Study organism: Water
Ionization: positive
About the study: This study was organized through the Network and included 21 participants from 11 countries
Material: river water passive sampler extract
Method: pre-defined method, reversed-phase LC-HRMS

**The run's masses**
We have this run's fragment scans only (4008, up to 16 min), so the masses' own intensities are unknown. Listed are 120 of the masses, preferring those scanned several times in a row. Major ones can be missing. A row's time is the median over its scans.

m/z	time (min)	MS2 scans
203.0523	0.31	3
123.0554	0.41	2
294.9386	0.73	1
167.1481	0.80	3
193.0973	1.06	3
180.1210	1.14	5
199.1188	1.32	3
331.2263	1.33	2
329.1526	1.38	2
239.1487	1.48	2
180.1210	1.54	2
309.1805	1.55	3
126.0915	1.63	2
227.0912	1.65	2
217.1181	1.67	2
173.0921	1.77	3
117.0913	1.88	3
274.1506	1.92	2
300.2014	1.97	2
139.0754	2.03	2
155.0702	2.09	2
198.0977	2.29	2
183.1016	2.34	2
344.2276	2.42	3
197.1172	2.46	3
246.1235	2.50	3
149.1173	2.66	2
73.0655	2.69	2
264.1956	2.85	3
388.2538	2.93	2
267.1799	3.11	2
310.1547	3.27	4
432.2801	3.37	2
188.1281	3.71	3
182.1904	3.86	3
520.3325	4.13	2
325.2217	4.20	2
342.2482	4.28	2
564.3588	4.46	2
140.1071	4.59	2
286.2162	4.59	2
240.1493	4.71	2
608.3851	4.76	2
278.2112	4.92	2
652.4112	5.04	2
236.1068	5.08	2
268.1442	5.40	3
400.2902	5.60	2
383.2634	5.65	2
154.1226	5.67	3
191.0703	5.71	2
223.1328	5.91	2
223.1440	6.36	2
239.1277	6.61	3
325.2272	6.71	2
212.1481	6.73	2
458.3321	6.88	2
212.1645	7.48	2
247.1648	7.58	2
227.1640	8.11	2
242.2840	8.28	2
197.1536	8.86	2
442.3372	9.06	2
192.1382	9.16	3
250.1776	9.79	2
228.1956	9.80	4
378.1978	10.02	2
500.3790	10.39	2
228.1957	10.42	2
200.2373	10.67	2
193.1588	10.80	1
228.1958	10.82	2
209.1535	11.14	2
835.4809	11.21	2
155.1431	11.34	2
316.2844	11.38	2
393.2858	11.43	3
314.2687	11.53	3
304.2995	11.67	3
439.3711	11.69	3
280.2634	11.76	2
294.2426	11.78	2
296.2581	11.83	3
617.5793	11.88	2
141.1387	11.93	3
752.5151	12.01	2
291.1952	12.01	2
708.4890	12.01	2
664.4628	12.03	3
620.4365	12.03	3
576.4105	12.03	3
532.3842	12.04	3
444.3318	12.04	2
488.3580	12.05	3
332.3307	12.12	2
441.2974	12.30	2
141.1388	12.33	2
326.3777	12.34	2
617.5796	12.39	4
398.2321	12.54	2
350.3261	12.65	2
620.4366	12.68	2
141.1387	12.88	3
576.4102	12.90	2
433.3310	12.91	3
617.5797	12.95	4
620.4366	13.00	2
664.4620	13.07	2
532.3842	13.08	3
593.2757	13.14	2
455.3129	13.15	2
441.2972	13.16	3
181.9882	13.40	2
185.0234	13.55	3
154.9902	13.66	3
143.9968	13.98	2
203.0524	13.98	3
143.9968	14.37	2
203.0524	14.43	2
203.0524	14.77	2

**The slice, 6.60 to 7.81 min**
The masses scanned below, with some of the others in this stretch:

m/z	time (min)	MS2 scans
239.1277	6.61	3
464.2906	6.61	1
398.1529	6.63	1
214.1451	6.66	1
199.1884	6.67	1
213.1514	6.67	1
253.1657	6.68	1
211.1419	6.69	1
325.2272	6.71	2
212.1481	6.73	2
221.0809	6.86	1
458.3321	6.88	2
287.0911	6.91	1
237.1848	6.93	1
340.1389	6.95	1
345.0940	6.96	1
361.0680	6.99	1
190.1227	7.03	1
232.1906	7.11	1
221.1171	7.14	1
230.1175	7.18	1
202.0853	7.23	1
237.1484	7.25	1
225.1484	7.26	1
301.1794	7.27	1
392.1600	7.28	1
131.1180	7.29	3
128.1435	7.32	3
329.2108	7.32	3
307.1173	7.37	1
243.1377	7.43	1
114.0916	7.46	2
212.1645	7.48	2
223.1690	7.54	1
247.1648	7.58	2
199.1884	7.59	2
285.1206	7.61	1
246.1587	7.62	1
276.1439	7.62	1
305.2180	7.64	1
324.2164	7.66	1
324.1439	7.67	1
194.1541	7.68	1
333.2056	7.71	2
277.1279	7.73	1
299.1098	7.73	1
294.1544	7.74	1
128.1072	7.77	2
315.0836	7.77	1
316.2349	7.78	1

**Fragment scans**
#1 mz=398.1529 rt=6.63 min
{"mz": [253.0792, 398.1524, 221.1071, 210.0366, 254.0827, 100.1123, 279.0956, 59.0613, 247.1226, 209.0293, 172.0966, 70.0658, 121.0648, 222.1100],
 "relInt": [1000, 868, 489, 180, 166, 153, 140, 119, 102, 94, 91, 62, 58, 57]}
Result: Likely O=C(O)COCCN1CCN(C2=Nc3ccccc3Sc3ccccc32)CC1 (C21H23N3O3S, [M+H]+). Class: Benzothiazepines.
Structure candidates for C21H23N3O3S [M+H]+, most likely first: O=C(O)COCCN1CCN(C2=Nc3ccccc3Sc3ccccc32)CC1 (0.71); not listed (0.29)
Assigned peaks: 398.1524 C21H24N3O3S+ precursor; 279.0956 C17H15N2S+; 253.0792 C15H13N2S+; 247.1226 C17H15N2+; 221.1071 C15H13N2+; 172.0966 C8H14NO3+; 121.0648 C8H9O+; 100.1123 C6H14N+; 70.0658 C4H8N+; 59.0613 C2H7N2+

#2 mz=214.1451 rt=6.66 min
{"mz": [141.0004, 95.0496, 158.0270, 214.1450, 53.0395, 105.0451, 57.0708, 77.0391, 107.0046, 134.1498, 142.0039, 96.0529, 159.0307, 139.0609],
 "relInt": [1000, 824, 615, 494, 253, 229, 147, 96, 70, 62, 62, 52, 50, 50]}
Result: Fragments with one fitting formula: 95.0496 C6H7O+. No formula scored well. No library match.

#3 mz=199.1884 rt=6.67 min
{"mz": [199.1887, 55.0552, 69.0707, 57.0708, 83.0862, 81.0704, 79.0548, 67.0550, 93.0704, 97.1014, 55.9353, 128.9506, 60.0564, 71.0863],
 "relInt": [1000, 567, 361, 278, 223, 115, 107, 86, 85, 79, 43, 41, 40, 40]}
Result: Composition C12H24NO+; not identified further. What was isolated is the M+1 isotope of that ion.

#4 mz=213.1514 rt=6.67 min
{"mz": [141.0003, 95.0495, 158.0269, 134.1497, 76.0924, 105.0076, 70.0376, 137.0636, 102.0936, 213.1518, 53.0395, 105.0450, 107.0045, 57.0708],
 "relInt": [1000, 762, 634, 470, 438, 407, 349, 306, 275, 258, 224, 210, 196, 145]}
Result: No formula scored well. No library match.

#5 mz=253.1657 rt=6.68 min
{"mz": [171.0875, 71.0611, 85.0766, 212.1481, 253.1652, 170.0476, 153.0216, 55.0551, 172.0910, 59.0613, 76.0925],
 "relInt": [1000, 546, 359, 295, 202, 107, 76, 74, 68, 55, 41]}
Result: Tentatively Hexazinone, CN(C)c1nc(=O)n(C2CCCCC2)c(=O)n1C (C12H20N4O2, [M+H]+). Class: Organonitrogen compounds.
Structure candidates for C12H20N4O2 [M+H]+, most likely first: Hexazinone, CN(C)c1nc(=O)n(C2CCCCC2)c(=O)n1C (0.65); not listed (0.35)
Assigned peaks: 253.1652 C12H21N4O2+ precursor; 171.0875 C6H11N4O2+ (C6H10 lost); 85.0766 C4H9N2+; 71.0611 C3H7N2+; 59.0613 C2H7N2+; 55.0551 C4H7+

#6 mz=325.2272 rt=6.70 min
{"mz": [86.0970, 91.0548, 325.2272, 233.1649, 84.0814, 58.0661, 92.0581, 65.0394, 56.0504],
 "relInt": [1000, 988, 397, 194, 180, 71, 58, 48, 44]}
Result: C21H29N2O, seen as [M]+. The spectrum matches Denatonium, c1ccccc1C[N+](CC)(CC)CC(=O)Nc1c(C)cccc1C (MSI level 2). (Organic acids and derivatives / Carboxylic acids and derivatives).
Assigned peaks: 325.2272 C21H29N2O+ precursor; 233.1649 C14H21N2O+ (C7H8 lost); 91.0548 C7H7+ benzyl/tropylium; 86.0970 C5H12N+; 84.0814 C5H10N+; 58.0661 C3H8N+; 56.0504 C3H6N+

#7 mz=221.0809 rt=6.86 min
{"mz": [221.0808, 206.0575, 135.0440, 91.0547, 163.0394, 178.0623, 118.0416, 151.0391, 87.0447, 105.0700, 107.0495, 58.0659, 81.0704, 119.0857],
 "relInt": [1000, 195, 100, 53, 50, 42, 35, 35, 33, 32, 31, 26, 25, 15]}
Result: Ion C12H13O4+, likely [M+H]+ of C12H12O4; structure open.
Structure candidates for C12H12O4 [M+H]+, most likely first: 3,7-dimethoxy-2-methylchromen-4-one, COc1ccc2c(=O)c(OC)c(C)oc2c1 (0.11); not listed (0.89)
Assigned peaks: 221.0808 C12H13O4+ precursor; 206.0575 C11H10O4+•; 178.0623 C10H10O3+•; 163.0394 C9H7O3+ (C3H6O lost); 151.0391 C8H7O3+ (C4H6O lost); 135.0440 C8H7O2+ (C4H6O2 lost); 119.0857 C9H11+; 118.0416 C8H6O+•; 107.0495 C7H7O+; 105.0700 C8H9+; 91.0547 C7H7+; 87.0447 C4H7O2+; 81.0704 C6H9+

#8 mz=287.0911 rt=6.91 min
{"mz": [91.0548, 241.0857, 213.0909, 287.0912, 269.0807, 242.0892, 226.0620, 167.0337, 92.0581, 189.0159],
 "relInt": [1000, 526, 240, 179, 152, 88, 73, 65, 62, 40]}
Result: Ion C16H15O5+, likely [M+H]+ of C16H14O5; structure open.
Assigned peaks: 287.0912 C16H15O5+ precursor; 269.0807 C16H13O4+ (H2O lost); 241.0857 C15H13O3+ (CH2O2 lost); 213.0909 C14H13O2+ (C2H2O3 lost); 167.0337 C8H7O4+; 91.0548 C7H7+

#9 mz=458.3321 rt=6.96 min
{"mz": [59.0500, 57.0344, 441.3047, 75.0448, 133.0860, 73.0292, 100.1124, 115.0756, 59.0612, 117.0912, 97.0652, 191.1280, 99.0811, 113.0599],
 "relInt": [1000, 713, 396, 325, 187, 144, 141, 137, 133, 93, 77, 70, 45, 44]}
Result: Ion C21H48NO9+, likely [M+NH4]+ of C21H44O9; structure open. Class: Organooxygen compounds.
Structure candidates for C21H44O9 [M+NH4]+, most likely first: CC(O)COC(C)COCC(COCC(C)OCC(C)O)OCC(C)OCC(C)O (0.18); CC(CO)OCC(C)OCC(C)OCC(C)OCC(C)OCC(C)OCC(O)CO (0.09); CC(O)COC(CO)COC(C)COC(C)COC(C)COC(C)COC(C)CO (in silico) (0.05); not listed (0.68)
Assigned peaks: 191.1280 C9H19O4+; 133.0860 C6H13O3+; 117.0912 C6H13O2+; 115.0756 C6H11O2+; 113.0599 C6H9O2+; 99.0811 C6H11O+; 97.0652 C6H9O+; 75.0448 C3H7O2+; 73.0292 C3H5O2+; 59.0500 C3H7O+; 57.0344 C3H5O+

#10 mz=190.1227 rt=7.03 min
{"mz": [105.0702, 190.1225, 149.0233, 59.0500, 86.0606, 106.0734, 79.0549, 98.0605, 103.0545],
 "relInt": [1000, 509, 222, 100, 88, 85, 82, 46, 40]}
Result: Composition C12H16NO+; not identified further.
Assigned peaks: 190.1225 C12H16NO+ precursor; 105.0702 C8H9+ (C4H7NO lost); 103.0545 C8H7+ (C4H9NO lost); 98.0605 C5H8NO+ (C7H8 lost); 86.0606 C4H8NO+; 79.0549 C6H7+; 59.0500 C3H7O+

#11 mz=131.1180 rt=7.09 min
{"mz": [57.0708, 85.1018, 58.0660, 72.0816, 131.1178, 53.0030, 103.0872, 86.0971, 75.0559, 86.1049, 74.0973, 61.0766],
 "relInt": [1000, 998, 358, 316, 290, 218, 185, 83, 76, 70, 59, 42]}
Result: Ion C6H15N2O+, likely [M+H]+ of C6H14N2O; structure open.
Structure candidates for C6H14N2O [M+H]+, most likely first: N-butyl-N-ethylnitrous amide, CCCCN(CC)N=O (0.31); not listed (0.69)
Assigned peaks: 131.1178 C6H15N2O+ precursor; 103.0872 C4H11N2O+ (C2H4 lost); 86.0971 C5H12N+ (CH3NO lost); 75.0559 C2H7N2O+ (C4H8 lost); 74.0973 C4H12N+ (C2H3NO lost); 72.0816 C4H10N+ (C2H5NO lost); 61.0766 C2H9N2+ (C4H6O lost); 58.0660 C3H8N+ (C3H7NO lost); 57.0708 C4H9+ (C2H6N2O lost); 53.0030 C3HO+

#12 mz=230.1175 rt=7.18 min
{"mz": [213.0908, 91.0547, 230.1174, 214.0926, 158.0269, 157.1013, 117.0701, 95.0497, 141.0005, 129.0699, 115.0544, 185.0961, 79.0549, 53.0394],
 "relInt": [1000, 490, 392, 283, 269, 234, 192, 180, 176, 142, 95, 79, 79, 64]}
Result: Composition C14H16NO2+; not identified further.
Assigned peaks: 230.1174 C14H16NO2+ precursor; 213.0908 C14H13O2+ (NH3 lost); 185.0961 C13H13O+ (CH3NO lost); 157.1013 C12H13+ (C2H3NO2 lost); 129.0699 C10H9+; 117.0701 C9H9+; 115.0544 C9H7+; 95.0497 C6H7O+; 91.0547 C7H7+; 79.0549 C6H7+; 53.0394 C4H5+

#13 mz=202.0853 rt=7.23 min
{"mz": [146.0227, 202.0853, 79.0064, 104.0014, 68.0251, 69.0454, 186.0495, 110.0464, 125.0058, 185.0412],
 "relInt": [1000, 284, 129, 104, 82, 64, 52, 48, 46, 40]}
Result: Composition C7H13ClN5+; not identified further. Class: Triazines.
Assigned peaks: 202.0853 C7H13ClN5+ precursor; 69.0454 C3H5N2+

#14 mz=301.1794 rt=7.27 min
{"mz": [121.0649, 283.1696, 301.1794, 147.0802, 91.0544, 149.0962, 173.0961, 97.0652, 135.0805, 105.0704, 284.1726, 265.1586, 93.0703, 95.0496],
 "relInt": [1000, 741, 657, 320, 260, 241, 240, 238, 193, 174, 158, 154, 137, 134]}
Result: Ion C19H25O3+, likely [M+H]+ of C19H24O3; structure open. Class: Steroids and steroid derivatives.
Structure candidates for C19H24O3 [M+H]+, most likely first: CC12C=CC(=O)C=C1CCC1C2C(O)CC2(C)C(=O)CCC12 (0.14); CC12C=CC(=O)CC1=CC(O)C1C2CCC2(C)C(=O)CCC12 (0.04); CC12C=CC(=O)C=C1CCC1C2CC(O)C2(C)C(=O)CCC12 (0.03); 14-Hydroxyandrosta-1,4-diene-3,17-dione, CC12C=CC(=O)C=C1CCC1C2CCC2(C)C(=O)CCC12O (0.03); not listed (0.76)
Assigned peaks: 301.1794 C19H25O3+ precursor; 283.1696 C19H23O2+ (H2O lost); 265.1586 C19H21O+ (2 H2O lost); 173.0961 C12H13O+; 149.0962 C10H13O+; 147.0802 C10H11O+; 135.0805 C9H11O+; 121.0649 C8H9O+; 105.0704 C8H9+; 97.0652 C6H9O+; 95.0496 C6H7O+; 93.0703 C7H9+; 91.0544 C7H7+

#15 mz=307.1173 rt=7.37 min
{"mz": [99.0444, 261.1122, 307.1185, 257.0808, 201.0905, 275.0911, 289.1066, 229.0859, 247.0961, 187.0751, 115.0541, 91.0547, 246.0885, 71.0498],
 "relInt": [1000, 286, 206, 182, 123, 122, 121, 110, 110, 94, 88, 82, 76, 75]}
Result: Composition C16H19O6+; not identified further.
Assigned peaks: 307.1185 C16H19O6+ precursor; 275.0911 C15H15O5+ (CH4O lost); 261.1122 C15H17O4+ (CH2O2 lost); 257.0808 C15H13O4+; 247.0961 C14H15O4+ (C2H4O2 lost); 229.0859 C14H13O3+ (C2H6O3 lost); 201.0905 C13H13O2+; 187.0751 C12H11O2+; 115.0541 C9H7+; 99.0444 C5H7O2+; 91.0547 C7H7+; 71.0498 C4H7O+

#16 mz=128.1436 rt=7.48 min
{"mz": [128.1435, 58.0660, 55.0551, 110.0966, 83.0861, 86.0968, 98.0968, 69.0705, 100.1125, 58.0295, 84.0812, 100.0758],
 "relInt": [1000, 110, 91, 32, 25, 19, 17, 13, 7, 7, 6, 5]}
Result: Ion C8H18N+, likely [M+H]+ of C8H17N; structure open.
Structure candidates for C8H17N [M+H]+, most likely first: N-ethylhex-2-en-1-amine, CCCC=CCNCC (0.21); N-Ethyl-hexahydro-1H-azepine, CCN1CCCCCC1 (0.05); N-Ethylcyclohexylamine, CCNC1CCCCC1 (0.03); not listed (0.71)
Assigned peaks: 128.1435 C8H18N+ precursor; 100.1125 C6H14N+ (C2H4 lost); 98.0968 C6H12N+ (C2H6 lost); 86.0968 C5H12N+ (C3H6 lost); 84.0812 C5H10N+ (C3H8 lost); 83.0861 C6H11+ (C2H7N lost); 69.0705 C5H9+ (C3H9N lost); 58.0660 C3H8N+ (C5H10 lost); 55.0551 C4H7+ (C4H11N lost)

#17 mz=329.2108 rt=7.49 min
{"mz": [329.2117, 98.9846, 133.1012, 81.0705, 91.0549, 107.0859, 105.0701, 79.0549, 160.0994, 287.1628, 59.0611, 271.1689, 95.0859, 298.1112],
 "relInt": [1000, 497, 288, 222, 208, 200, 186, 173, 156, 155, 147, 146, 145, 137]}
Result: Composition C21H29O3+; not identified further.
Structure candidates for C21H28O3 [M+H]+, most likely first: CCCCCc1cc(O)c2c(c1)OC(C)(C)C1=C2CC(C)CC1=O (0.10); not listed (0.90)
Assigned peaks: 329.2117 C21H29O3+ precursor; 271.1689 C18H23O2+ (C3H6O lost); 133.1012 C10H13+; 107.0859 C8H11+; 105.0701 C8H9+; 95.0859 C7H11+; 91.0549 C7H7+; 81.0705 C6H9+; 79.0549 C6H7+

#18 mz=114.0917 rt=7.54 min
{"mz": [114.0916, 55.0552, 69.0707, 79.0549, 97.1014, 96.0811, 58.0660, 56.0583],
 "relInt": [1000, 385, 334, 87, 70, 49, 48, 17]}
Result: Likely Caprolactam, OC1=NCCCCC1 (C6H11NO, [M+H]+).
Structure candidates for C6H11NO [M+H]+, most likely first: Caprolactam, OC1=NCCCCC1 (0.79); not listed (0.21)
Assigned peaks: 114.0916 C6H12NO+ precursor; 96.0811 C6H10N+ (H2O lost); 79.0549 C6H7+ (H2O + NH3 lost); 69.0707 C5H9+ (CH3NO lost); 58.0660 C3H8N+ (C3H4O lost); 55.0552 C4H7+ (C2H5NO lost)

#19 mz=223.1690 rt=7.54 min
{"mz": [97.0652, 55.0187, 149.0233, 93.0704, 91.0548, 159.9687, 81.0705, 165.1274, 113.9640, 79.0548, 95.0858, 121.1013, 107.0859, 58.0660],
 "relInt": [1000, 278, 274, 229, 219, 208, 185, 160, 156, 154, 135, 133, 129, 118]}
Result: Ion C14H23O2+, likely [M+H]+ of C14H22O2; structure open.
Assigned peaks: 165.1274 C11H17O+ (C3H6O lost); 121.1013 C9H13+; 107.0859 C8H11+; 97.0652 C6H9O+; 95.0858 C7H11+; 93.0704 C7H9+; 91.0548 C7H7+; 81.0705 C6H9+; 79.0548 C6H7+; 55.0187 C3H3O+

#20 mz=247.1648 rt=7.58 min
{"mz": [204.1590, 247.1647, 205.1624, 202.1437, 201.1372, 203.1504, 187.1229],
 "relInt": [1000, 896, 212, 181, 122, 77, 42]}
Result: Neutral losses: HNCO to 204.1590, CH3NO to 202.1437. No formula scored well. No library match.

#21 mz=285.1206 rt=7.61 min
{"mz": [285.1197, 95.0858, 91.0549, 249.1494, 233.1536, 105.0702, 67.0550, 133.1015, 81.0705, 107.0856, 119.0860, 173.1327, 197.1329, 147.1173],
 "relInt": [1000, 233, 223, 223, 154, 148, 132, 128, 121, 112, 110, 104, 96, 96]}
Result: Fragments with one fitting formula: 147.1173 C11H15+, 133.1015 C10H13+, 119.0860 C9H11+, 107.0856 C8H11+, 105.0702 C8H9+, 95.0858 C7H11+, 91.0549 C7H7+, 81.0705 C6H9+. No formula scored well. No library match.

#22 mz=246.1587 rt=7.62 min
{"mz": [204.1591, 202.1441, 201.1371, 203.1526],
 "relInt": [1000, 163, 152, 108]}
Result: Neutral losses: HNCO to 203.1526, CH3NO to 201.1371. No formula scored well. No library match.

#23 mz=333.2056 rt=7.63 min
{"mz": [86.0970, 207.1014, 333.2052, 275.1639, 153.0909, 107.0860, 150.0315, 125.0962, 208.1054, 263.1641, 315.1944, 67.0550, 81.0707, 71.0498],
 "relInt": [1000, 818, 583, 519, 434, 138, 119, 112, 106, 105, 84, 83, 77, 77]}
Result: Fragments with one fitting formula: 125.0962 C8H13O+, 107.0860 C8H11+, 86.0970 C5H12N+. No formula scored well. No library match.

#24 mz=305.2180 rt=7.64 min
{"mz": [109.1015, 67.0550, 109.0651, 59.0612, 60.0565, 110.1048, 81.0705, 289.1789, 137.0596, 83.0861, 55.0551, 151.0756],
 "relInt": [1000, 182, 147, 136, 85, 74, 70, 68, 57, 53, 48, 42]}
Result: Fragments with one fitting formula: 83.0861 C6H11+, 81.0705 C6H9+. Ranked ion formulas (unconfirmed): C13H29N4O4+, score 0.20. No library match.

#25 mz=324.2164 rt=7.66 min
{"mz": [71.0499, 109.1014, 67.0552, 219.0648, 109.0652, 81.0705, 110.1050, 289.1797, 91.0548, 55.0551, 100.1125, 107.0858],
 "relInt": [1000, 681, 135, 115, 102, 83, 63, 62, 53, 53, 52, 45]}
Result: Ion C18H30NO4+, likely [M+NH4]+ of C18H26O4; structure open.
Assigned peaks: 289.1797 C18H25O3+ (H2O + NH3 lost); 109.1014 C8H13+; 109.0652 C7H9O+; 107.0858 C8H11+; 91.0548 C7H7+; 81.0705 C6H9+; 71.0499 C4H7O+; 67.0552 C5H7+; 55.0551 C4H7+

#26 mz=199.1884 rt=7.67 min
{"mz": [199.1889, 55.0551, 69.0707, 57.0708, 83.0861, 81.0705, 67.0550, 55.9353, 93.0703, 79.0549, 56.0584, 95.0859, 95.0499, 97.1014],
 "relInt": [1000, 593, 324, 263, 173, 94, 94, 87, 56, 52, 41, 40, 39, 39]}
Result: Composition C12H24NO+; not identified further. What was isolated is the M+1 isotope of that ion.

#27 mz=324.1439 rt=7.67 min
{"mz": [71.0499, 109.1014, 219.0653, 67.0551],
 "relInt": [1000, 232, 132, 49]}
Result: Ion C16H22NO6+, likely [M+NH4]+ of C16H18O6; structure open. Class: Benzene and substituted derivatives.
Assigned peaks: 219.0653 C12H11O4+; 109.1014 C8H13+; 71.0499 C4H7O+; 67.0551 C5H7+

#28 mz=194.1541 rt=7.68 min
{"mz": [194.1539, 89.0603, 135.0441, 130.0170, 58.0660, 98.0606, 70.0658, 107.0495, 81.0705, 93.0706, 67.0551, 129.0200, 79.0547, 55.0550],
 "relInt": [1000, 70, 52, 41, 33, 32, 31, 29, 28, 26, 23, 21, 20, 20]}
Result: Ion formula probably C12H20NO+. This spectrum alone may not be enough to confirm it.
Structure candidates for C12H19NO [M+H]+, most likely first: 1-azatricyclo[7.3.1.05,13]tridecan-2-one, O=C1CCC2CCCC3CCCN1C32 (0.12); not listed (0.88)
Assigned peaks: 194.1539 C12H20NO+ precursor; 107.0495 C7H7O+ (C5H13N lost); 98.0606 C5H8NO+ (C7H12 lost); 93.0706 C7H9+; 81.0705 C6H9+; 79.0547 C6H7+; 70.0658 C4H8N+; 67.0551 C5H7+; 58.0660 C3H8N+; 55.0550 C4H7+

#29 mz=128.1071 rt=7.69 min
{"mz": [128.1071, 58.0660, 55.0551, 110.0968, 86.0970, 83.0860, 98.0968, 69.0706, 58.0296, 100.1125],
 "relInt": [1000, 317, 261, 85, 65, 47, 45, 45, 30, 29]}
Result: Ion C7H14NO+, likely [M+H]+ of C7H13NO; structure open.
Structure candidates for C7H13NO [M+H]+, most likely first: azepane-1-carbaldehyde, O=CN1CCCCCC1 (0.07); azocan-2-one, O=C1CCCCCCN1 (0.03); not listed (0.90)
Assigned peaks: 128.1071 C7H14NO+ precursor; 110.0968 C7H12N+ (H2O lost); 100.1125 C6H14N+ (CO lost); 98.0968 C6H12N+ (CH2O lost); 86.0970 C5H12N+ (C2H2O lost); 83.0860 C6H11+ (CH3NO lost); 69.0706 C5H9+ (C2H5NO lost); 58.0660 C3H8N+ (C4H6O lost); 58.0296 C2H4NO+ (C5H10 lost); 55.0551 C4H7+ (C3H7NO lost)

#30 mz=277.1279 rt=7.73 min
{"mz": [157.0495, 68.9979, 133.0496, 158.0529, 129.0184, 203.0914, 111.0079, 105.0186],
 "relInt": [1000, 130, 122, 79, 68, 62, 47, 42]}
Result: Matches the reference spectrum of Triethyl citrate. Formula C12H20O7, ion [M+H]+, structure CCOC(=O)CC(O)(CC(=O)OCC)C(=O)OCC. (Carboxylic acids and derivatives).
Assigned peaks: 203.0914 C9H15O5+ (C3H6O2 lost); 157.0495 C7H9O4+; 133.0496 C5H9O4+; 129.0184 C5H5O4+; 111.0079 C5H3O3+; 105.0186 C3H5O4+; 68.9979 C3HO2+

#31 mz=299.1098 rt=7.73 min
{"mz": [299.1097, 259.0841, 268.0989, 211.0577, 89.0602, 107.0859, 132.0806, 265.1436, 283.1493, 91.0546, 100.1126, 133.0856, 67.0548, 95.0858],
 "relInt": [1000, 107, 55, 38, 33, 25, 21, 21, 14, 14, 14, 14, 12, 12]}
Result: Appears at about the same time as scan 30, and together they fit one molecule, C12H20O7, as [M+H]+ there and [M+Na]+ here. So this ion is probably C12H20NaO7+.

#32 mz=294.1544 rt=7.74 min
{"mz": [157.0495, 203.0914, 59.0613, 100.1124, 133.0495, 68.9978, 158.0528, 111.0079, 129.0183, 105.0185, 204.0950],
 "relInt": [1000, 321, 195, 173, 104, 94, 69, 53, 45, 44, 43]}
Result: Elutes with scan 30, and together they fit one molecule, C12H20O7, as [M+H]+ there and [M+NH4]+ here. Tentatively Triethyl citrate, CCOC(=O)CC(O)(CC(=O)OCC)C(=O)OCC (C12H20O7, [M+NH4]+).
Structure candidates for C12H20O7 [M+NH4]+, most likely first: Triethyl citrate, CCOC(=O)CC(O)(CC(=O)OCC)C(=O)OCC (0.53); not listed (0.47)
Assigned peaks: 203.0914 C9H15O5+ (C3H9NO2 lost); 157.0495 C7H9O4+; 133.0495 C5H9O4+; 129.0183 C5H5O4+; 111.0079 C5H3O3+; 105.0185 C3H5O4+; 68.9978 C3HO2+

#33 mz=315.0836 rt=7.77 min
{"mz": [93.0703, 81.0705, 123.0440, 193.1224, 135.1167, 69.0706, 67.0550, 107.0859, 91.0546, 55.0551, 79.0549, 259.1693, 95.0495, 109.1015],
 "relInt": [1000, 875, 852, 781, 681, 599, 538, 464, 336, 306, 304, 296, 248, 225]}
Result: Elutes with scan 30, and together they fit one molecule, C12H20O7, as [M+H]+ there and [M+K]+ here. Going by this scan only: Ranked ion formulas (unconfirmed): C10H20O9P+, score 0.62; C12H20KO7+, score 0.11. If right, neutral C10H19O9P, [M+H]+. If C10H20O9P+: assigned ions: 135.1167 C10H15+, 123.0440 C7H7O2+, 109.1015 C8H13+, 107.0859 C8H11+, 95.0495 C6H7O+, 93.0703 C7H9+, 91.0546 C7H7+, 81.0705 C6H9+, 79.0549 C6H7+, 69.0706 C5H9+, 67.0550 C5H7+, 55.0551 C4H7+. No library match.

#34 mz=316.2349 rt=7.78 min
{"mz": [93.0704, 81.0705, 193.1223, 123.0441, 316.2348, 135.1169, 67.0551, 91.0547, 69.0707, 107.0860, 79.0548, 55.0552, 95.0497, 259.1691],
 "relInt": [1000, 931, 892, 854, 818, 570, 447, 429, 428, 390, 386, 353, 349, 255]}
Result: Ion C21H31O2+, likely [M+H]+ of C21H30O2; structure open. What was isolated is the M+1 isotope of that ion.

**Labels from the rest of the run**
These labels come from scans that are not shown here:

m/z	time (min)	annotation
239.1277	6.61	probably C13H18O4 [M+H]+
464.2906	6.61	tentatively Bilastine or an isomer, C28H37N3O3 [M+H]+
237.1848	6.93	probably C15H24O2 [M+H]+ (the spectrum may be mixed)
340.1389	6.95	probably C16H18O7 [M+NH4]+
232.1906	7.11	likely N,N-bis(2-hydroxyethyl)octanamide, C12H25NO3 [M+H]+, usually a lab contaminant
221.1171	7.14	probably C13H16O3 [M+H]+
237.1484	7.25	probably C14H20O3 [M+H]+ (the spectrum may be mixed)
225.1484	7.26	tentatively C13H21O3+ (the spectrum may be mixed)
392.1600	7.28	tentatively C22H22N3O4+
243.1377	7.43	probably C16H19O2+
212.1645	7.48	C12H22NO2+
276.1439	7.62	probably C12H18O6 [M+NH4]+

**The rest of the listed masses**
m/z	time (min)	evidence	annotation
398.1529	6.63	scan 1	likely O=C(O)COCCN1CCN(C2=Nc3ccccc3Sc3ccccc32)CC1, C21H23N3O3S [M+H]+
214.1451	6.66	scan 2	unassigned
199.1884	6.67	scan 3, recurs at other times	perhaps an isotope peak of C12H24NO+ (perhaps background, or a peak's tail)
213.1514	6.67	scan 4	unassigned
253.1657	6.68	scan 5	tentatively Hexazinone, C12H20N4O2 [M+H]+
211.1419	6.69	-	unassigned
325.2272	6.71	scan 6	putatively Denatonium, C21H29N2O [M]+, usually a lab contaminant
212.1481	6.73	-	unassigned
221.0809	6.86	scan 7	probably C12H12O4 [M+H]+
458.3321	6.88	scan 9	probably C21H44O9 [M+NH4]+
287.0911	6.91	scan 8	probably C16H14O5 [M+H]+
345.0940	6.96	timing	probably [M+Na]+ of the molecule that gives 340.1389 (C16H18O7)
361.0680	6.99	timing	probably [M+K]+ of the molecule that gives 340.1389 (C16H18O7)
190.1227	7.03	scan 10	C12H16NO+
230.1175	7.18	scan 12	C14H16NO2+
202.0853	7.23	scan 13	C7H13ClN5+
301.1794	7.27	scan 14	probably C19H24O3 [M+H]+
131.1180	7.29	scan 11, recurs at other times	probably C6H14N2O [M+H]+ (perhaps background, or a peak's tail)
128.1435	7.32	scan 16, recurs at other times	probably C8H17N [M+H]+ (perhaps background, or a peak's tail)
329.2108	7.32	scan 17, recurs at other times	C21H29O3+ (perhaps background, or a peak's tail)
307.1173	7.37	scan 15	C16H19O6+
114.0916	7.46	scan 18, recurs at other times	likely Caprolactam, C6H11NO [M+H]+, usually a lab contaminant (perhaps background, or a peak's tail)
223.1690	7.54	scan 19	probably C14H22O2 [M+H]+
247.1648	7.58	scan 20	unassigned
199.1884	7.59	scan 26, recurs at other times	perhaps an isotope peak of C12H24NO+ (perhaps background, or a peak's tail)
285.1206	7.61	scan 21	unassigned
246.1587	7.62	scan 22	unassigned
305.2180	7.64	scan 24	unassigned
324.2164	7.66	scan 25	probably C18H26O4 [M+NH4]+
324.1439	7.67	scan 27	probably C16H18O6 [M+NH4]+
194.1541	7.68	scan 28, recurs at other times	tentatively C12H20NO+ (perhaps background, or a peak's tail)
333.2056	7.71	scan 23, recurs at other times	unassigned (perhaps background, or a peak's tail)
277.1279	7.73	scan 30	putatively Triethyl citrate, C12H20O7 [M+H]+, usually a lab contaminant
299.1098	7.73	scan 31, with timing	probably [M+Na]+ of the molecule that gives 277.1279 (putatively Triethyl citrate), usually a lab contaminant
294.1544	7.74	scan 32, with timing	probably [M+NH4]+ of the molecule that gives 277.1279 (putatively Triethyl citrate), usually a lab contaminant
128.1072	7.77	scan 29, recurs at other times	probably C7H13NO [M+H]+ (perhaps background, or a peak's tail)
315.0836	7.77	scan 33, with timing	probably [M+K]+ of the molecule that gives 277.1279 (putatively Triethyl citrate), usually a lab contaminant
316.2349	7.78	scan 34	perhaps an isotope peak of C21H31O2+

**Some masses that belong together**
- At 6.95 min, 3 masses probably come from one molecule, C16H18O7: 340.1389 [M+NH4]+, 345.0940 [M+Na]+ and 361.0680 [M+K]+.
- At 7.73 min, 4 masses probably come from one molecule, putatively Triethyl citrate (C12H20O7), usually a lab contaminant: 277.1279 [M+H]+, 299.1098 [M+Na]+, 294.1544 [M+NH4]+ and 315.0836 [M+K]+.